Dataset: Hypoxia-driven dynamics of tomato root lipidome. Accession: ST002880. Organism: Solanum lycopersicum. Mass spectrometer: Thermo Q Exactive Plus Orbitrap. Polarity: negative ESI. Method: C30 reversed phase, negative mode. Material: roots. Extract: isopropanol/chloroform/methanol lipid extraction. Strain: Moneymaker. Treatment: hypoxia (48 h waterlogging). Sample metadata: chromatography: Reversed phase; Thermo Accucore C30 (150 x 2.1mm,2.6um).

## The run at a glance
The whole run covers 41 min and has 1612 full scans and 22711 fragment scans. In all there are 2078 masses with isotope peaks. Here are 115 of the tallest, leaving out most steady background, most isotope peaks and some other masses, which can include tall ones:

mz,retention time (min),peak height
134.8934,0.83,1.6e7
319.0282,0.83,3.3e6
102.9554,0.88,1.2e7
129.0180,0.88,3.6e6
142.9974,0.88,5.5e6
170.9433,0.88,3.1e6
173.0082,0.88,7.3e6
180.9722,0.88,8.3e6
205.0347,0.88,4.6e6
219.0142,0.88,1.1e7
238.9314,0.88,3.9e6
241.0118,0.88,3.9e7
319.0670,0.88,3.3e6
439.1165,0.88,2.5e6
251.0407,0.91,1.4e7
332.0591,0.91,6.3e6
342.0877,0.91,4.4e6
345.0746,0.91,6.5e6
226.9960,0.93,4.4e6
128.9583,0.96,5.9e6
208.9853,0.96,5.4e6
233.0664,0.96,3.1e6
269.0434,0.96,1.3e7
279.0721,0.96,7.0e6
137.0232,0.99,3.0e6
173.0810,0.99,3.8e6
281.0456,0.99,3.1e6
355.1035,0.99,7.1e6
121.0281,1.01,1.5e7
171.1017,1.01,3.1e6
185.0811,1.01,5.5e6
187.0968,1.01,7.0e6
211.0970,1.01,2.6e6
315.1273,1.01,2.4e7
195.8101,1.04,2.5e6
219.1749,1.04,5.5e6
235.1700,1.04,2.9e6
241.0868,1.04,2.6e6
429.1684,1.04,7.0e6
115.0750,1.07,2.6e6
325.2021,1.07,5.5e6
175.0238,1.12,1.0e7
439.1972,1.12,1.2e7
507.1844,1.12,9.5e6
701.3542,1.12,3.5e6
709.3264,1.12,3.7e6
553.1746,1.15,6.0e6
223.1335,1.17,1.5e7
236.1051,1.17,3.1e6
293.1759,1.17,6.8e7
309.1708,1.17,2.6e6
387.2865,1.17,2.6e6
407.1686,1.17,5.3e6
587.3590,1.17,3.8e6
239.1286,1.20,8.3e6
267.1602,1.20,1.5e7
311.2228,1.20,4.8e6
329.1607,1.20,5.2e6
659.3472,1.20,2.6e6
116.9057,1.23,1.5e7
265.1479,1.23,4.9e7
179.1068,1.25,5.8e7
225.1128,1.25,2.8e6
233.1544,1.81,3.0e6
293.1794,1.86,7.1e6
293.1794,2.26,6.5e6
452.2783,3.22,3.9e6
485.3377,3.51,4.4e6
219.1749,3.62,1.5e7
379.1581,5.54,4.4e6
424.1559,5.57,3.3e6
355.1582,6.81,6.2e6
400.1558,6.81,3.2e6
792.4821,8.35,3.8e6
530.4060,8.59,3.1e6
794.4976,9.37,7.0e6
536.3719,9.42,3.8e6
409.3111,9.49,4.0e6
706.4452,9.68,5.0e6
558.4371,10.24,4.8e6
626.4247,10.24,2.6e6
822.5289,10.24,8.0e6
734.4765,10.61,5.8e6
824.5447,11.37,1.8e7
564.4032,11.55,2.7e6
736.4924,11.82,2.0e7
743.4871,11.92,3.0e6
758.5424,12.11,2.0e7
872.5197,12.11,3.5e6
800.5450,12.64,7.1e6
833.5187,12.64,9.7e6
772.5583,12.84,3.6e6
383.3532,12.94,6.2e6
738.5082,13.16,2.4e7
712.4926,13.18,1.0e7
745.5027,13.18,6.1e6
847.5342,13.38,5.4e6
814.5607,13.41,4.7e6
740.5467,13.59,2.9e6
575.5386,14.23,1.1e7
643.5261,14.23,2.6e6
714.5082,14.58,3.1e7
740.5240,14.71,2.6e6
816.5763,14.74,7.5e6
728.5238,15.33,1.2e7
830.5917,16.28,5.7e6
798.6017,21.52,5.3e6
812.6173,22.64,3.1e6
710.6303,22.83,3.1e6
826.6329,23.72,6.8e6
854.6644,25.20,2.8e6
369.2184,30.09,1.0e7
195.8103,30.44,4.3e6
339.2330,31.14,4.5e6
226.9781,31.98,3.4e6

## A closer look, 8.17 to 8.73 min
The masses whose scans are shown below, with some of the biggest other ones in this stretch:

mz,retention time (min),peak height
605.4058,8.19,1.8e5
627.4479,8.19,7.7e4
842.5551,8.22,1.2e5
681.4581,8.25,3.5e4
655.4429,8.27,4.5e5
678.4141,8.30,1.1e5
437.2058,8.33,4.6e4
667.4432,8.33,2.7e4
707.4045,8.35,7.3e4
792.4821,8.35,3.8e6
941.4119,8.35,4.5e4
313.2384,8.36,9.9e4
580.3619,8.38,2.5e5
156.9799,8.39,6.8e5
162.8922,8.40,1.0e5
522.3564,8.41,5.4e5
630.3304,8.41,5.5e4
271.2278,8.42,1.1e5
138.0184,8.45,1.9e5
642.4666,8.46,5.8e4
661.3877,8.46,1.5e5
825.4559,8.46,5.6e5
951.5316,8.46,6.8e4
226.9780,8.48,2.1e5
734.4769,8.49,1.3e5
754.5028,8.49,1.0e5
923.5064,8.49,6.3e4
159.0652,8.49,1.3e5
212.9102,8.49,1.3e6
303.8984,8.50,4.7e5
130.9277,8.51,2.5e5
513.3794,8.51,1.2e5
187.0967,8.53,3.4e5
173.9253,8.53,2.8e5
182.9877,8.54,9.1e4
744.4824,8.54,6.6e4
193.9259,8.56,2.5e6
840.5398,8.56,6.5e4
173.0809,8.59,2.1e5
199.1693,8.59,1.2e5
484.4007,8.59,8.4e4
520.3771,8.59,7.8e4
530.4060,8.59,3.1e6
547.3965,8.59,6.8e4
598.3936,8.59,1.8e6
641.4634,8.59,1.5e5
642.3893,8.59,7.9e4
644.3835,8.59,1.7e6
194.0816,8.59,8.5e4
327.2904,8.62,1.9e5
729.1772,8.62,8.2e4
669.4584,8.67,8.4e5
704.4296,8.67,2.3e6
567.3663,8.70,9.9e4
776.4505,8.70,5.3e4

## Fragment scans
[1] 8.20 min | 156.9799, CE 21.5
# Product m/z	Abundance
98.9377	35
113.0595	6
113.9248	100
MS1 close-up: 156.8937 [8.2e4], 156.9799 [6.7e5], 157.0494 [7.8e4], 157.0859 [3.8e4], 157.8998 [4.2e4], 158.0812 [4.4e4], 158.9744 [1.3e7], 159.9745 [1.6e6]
Reads as inorganic or metal-containing ion. (p = 0.80)

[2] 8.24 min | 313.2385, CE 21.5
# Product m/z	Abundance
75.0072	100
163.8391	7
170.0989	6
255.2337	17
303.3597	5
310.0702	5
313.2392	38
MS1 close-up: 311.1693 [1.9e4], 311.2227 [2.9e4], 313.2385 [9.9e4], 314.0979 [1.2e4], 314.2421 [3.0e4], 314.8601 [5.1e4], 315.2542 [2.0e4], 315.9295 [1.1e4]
C18H33O4-; most likely C18H34O4 as [M-H]-. No structure assigned. Much of the strong signal is not assigned to this ion.

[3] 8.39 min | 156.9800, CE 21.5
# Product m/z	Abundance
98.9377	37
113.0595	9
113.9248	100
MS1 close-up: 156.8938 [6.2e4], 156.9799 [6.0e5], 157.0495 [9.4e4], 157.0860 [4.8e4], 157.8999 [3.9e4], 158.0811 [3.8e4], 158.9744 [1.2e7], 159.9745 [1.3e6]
Reads as inorganic or metal-containing ion. (p = 0.80)

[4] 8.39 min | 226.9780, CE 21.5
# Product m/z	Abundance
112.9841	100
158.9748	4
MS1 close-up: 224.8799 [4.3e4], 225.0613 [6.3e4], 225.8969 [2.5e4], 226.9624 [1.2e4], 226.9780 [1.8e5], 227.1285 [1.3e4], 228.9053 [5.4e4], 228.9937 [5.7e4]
Reads as inorganic or metal-containing ion. A better scan would help confirm this. (p = 0.78)

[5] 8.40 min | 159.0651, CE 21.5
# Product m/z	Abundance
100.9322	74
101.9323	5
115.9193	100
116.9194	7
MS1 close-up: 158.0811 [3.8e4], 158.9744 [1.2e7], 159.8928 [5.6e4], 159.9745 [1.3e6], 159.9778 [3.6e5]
Reads as inorganic or metal-containing ion. (p = 0.80) The spectrum may be mixed.

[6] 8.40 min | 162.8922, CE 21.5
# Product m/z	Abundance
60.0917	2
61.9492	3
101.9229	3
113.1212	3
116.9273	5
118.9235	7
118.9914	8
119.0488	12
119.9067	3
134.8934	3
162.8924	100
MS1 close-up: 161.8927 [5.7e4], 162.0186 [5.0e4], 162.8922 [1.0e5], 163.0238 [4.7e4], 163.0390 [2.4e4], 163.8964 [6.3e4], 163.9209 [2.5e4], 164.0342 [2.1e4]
Reads as inorganic or metal-containing ion. A better scan would help confirm this. (p = 0.78) The spectrum may be mixed.

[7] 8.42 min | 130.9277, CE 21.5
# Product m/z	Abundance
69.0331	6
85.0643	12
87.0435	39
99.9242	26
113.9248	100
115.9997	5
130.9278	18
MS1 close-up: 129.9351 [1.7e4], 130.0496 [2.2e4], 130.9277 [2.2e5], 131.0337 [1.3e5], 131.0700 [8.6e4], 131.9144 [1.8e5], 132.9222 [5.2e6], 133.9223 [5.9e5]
Reads as inorganic or metal-containing ion. (p = 0.80) The spectrum may be mixed.

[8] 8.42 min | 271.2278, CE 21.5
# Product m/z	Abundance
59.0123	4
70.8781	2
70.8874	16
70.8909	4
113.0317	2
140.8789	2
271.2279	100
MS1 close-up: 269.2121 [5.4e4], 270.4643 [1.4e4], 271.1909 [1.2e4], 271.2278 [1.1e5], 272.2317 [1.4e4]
Best ion formula, uncertain: C16H31O3-. A better scan would help confirm this.

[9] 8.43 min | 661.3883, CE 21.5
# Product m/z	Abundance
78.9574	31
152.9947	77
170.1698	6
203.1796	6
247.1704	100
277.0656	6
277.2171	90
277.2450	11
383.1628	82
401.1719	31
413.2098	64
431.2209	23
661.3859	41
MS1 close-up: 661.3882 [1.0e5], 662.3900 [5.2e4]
Lipid: PA 16:4_18:3 (C37H59O8P, [M-H]-).
Peak assignments:
- 203.1796 C15H23-
- 247.1704 C16H23O2-
- 277.2171 C18H29O2-
- 383.1628 C19H28O6P-
- 413.2098 C21H34O6P-
- 431.2209 C21H36O7P-
- 661.3859 C37H58O8P- precursor

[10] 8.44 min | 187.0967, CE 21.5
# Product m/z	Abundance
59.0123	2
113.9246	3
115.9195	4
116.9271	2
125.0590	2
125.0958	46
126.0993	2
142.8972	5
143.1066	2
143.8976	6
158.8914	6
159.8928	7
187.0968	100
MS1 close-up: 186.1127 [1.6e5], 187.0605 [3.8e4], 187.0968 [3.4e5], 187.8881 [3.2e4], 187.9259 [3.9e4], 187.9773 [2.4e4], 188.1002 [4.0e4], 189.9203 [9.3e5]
Reads as inorganic or metal-containing ion. A better scan would help confirm this. (p = 0.78)

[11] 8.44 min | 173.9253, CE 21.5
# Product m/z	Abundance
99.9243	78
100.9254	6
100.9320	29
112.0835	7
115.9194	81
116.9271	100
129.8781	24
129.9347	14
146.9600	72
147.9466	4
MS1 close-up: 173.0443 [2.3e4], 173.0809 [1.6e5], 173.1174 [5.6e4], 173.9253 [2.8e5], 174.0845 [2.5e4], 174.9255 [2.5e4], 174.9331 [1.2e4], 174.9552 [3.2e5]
Reads as inorganic or metal-containing ion. (p = 0.80)

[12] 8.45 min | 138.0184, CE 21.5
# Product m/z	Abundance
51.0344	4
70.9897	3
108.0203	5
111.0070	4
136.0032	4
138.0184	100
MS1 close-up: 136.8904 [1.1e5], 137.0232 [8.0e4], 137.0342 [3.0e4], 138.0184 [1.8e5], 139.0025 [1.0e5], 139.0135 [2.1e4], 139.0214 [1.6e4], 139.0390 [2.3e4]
Reads as inorganic or metal-containing ion. A better scan would help confirm this. (p = 0.78)

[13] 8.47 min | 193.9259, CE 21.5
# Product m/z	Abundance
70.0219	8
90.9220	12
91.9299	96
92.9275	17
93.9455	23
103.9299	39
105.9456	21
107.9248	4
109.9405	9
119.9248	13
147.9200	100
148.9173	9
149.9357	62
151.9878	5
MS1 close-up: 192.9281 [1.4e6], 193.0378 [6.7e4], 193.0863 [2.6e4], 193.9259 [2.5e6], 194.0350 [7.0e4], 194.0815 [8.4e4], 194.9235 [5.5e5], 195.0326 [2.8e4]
Reads as inorganic or metal-containing ion. (p = 0.80)

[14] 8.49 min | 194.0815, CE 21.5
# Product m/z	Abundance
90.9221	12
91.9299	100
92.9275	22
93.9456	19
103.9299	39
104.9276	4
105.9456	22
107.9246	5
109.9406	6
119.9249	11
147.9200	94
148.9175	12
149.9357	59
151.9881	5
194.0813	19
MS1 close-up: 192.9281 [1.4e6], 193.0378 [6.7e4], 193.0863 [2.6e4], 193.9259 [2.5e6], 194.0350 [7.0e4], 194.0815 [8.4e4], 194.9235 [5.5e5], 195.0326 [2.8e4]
Reads as inorganic or metal-containing ion. (p = 0.80) The spectrum may be mixed.

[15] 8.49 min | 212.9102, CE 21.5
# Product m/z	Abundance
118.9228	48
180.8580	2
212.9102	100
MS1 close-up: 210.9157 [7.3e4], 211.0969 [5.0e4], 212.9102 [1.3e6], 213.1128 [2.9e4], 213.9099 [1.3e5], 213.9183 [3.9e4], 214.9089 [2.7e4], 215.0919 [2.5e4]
Reads as inorganic or metal-containing ion. (p = 0.80)

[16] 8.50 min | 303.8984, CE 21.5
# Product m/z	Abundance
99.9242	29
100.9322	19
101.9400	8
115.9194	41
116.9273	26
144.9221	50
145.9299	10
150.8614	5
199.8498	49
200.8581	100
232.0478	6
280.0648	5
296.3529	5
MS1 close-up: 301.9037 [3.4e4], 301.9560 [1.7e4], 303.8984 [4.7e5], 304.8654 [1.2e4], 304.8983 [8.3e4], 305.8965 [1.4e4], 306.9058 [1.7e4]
Reads as inorganic or metal-containing ion. (p = 0.80)

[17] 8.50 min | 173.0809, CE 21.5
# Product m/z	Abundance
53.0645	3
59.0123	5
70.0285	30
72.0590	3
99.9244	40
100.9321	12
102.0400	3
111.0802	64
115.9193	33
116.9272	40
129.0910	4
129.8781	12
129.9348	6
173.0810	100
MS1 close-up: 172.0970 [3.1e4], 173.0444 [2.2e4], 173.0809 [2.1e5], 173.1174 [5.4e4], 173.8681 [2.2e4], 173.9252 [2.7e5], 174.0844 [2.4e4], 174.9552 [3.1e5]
Reads as inorganic or metal-containing ion. (p = 0.80)

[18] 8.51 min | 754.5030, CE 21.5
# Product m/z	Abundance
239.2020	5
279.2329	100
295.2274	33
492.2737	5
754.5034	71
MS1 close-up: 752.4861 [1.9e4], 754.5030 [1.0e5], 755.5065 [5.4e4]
Probably PE 36:4;O, C41H74NO9P, as [M-H]-. (p = 0.72).
Peak assignments:
- 239.2020 C15H27O2-
- 279.2329 C18H31O2-
- 295.2274 C18H31O3-
- 492.2737 C23H43NO8P-
- 754.5034 C41H73NO9P- precursor

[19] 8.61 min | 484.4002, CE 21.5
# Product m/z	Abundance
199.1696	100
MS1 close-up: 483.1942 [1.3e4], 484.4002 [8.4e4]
Best ion formula, uncertain: C28H54NO5-. Another ion of the same compound would help confirm this. (p = 0.64).
Peak assignments:
- 199.1696 C12H23O2-

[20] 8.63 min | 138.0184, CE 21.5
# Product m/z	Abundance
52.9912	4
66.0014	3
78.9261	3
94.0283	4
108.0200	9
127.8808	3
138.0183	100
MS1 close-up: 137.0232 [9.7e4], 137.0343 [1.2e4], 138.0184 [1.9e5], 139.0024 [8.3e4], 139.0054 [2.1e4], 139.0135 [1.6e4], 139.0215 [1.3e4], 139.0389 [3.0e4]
Reads as inorganic or metal-containing ion. A better scan would help confirm this. (p = 0.78)

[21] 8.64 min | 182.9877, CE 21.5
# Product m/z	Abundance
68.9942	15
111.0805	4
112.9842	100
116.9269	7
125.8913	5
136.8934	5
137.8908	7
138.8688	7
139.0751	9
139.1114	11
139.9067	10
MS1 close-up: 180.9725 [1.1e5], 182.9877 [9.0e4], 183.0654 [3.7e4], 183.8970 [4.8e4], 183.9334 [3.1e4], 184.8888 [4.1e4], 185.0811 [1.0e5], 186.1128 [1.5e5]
Reads as inorganic or metal-containing ion. (p = 0.80)

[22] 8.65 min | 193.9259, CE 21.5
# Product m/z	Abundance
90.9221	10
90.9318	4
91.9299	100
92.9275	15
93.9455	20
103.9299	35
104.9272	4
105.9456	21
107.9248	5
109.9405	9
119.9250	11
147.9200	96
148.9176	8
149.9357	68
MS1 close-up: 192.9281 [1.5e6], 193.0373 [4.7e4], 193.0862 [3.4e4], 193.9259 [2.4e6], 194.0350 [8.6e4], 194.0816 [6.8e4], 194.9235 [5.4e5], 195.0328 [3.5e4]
Reads as inorganic or metal-containing ion. (p = 0.80)

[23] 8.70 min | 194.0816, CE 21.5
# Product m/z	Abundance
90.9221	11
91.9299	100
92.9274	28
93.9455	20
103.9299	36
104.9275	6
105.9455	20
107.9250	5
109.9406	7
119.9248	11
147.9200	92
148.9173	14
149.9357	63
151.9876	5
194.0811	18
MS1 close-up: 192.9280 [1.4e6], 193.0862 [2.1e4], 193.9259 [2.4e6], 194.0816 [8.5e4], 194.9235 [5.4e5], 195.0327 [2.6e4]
Reads as inorganic or metal-containing ion. (p = 0.80) The spectrum may be mixed.

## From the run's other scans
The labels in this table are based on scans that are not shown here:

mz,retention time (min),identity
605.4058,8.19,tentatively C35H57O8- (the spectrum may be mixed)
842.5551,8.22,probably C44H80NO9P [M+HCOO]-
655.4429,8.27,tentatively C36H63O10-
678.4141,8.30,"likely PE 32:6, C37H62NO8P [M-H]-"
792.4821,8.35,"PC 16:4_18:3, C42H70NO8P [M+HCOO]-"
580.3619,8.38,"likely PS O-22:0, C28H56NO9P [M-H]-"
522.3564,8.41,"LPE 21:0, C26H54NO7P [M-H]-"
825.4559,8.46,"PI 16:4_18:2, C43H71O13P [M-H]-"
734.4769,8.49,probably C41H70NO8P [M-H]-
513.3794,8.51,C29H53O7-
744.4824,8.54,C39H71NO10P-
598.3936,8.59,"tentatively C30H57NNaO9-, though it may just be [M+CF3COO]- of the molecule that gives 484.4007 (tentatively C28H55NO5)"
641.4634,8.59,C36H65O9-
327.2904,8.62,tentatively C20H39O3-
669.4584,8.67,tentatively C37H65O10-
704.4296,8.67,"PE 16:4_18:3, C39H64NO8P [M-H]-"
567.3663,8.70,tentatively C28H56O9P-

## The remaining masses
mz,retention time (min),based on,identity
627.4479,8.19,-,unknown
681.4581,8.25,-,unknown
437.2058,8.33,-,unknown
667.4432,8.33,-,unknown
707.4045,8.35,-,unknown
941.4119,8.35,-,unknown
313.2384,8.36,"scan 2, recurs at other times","probably C18H34O4 [M-H]- (the spectrum may be mixed) (perhaps background, or a peak's tail)"
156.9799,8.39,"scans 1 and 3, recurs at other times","probably an inorganic or metal-containing ion (perhaps background, or a peak's tail)"
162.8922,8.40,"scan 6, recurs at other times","probably an inorganic or metal-containing ion (perhaps background, or a peak's tail)"
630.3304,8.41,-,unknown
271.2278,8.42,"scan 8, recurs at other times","tentatively C16H31O3- (perhaps background, or a peak's tail)"
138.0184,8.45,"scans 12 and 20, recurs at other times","probably an inorganic or metal-containing ion (perhaps background, or a peak's tail)"
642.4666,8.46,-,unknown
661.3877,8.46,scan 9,"PA 16:4_18:3, C37H59O8P [M-H]-"
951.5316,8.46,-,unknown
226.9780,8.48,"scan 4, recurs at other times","probably an inorganic or metal-containing ion (perhaps background, or a peak's tail)"
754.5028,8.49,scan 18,"likely PE 36:4;O, C41H74NO9P [M-H]-"
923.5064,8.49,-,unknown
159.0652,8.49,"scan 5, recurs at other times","probably an inorganic or metal-containing ion (perhaps background, or a peak's tail)"
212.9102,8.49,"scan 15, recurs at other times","probably an inorganic or metal-containing ion (perhaps background, or a peak's tail)"
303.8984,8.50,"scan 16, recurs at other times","probably an inorganic or metal-containing ion (perhaps background, or a peak's tail)"
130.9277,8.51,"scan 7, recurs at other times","probably an inorganic or metal-containing ion (perhaps background, or a peak's tail)"
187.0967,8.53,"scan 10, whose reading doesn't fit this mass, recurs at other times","unknown (perhaps background, or a peak's tail)"
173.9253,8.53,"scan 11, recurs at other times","probably an inorganic or metal-containing ion (perhaps background, or a peak's tail)"
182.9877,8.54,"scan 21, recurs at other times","probably an inorganic or metal-containing ion (perhaps background, or a peak's tail)"
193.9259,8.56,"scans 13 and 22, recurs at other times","probably an inorganic or metal-containing ion (perhaps background, or a peak's tail)"
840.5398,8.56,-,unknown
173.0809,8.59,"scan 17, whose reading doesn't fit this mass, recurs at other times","unknown (perhaps background, or a peak's tail)"
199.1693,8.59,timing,probably an in-source fragment of the molecule that gives 484.4007 (tentatively C28H55NO5)
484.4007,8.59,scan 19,"tentatively C28H54NO5-, which with 530.4060, 520.3771, 547.3965 and 199.1693 fits [M-H]- of C28H55NO5"
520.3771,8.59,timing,probably [M+Cl]- of the molecule that gives 484.4007 (tentatively C28H55NO5)
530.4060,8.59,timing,probably [M+HCOO]- of the molecule that gives 484.4007 (tentatively C28H55NO5)
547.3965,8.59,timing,probably [M+NO3]- of the molecule that gives 484.4007 (tentatively C28H55NO5)
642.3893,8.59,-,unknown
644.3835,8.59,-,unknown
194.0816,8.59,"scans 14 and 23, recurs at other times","probably an inorganic or metal-containing ion (perhaps background, or a peak's tail)"
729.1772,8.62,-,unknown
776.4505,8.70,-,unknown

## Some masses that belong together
- At 8.59 min, 5 masses probably come from one molecule, C28H55NO5: 484.4007 [M-H]-, 530.4060 [M+HCOO]-, 520.3771 [M+Cl]-, 547.3965 [M+NO3]- and 199.1693 fragment.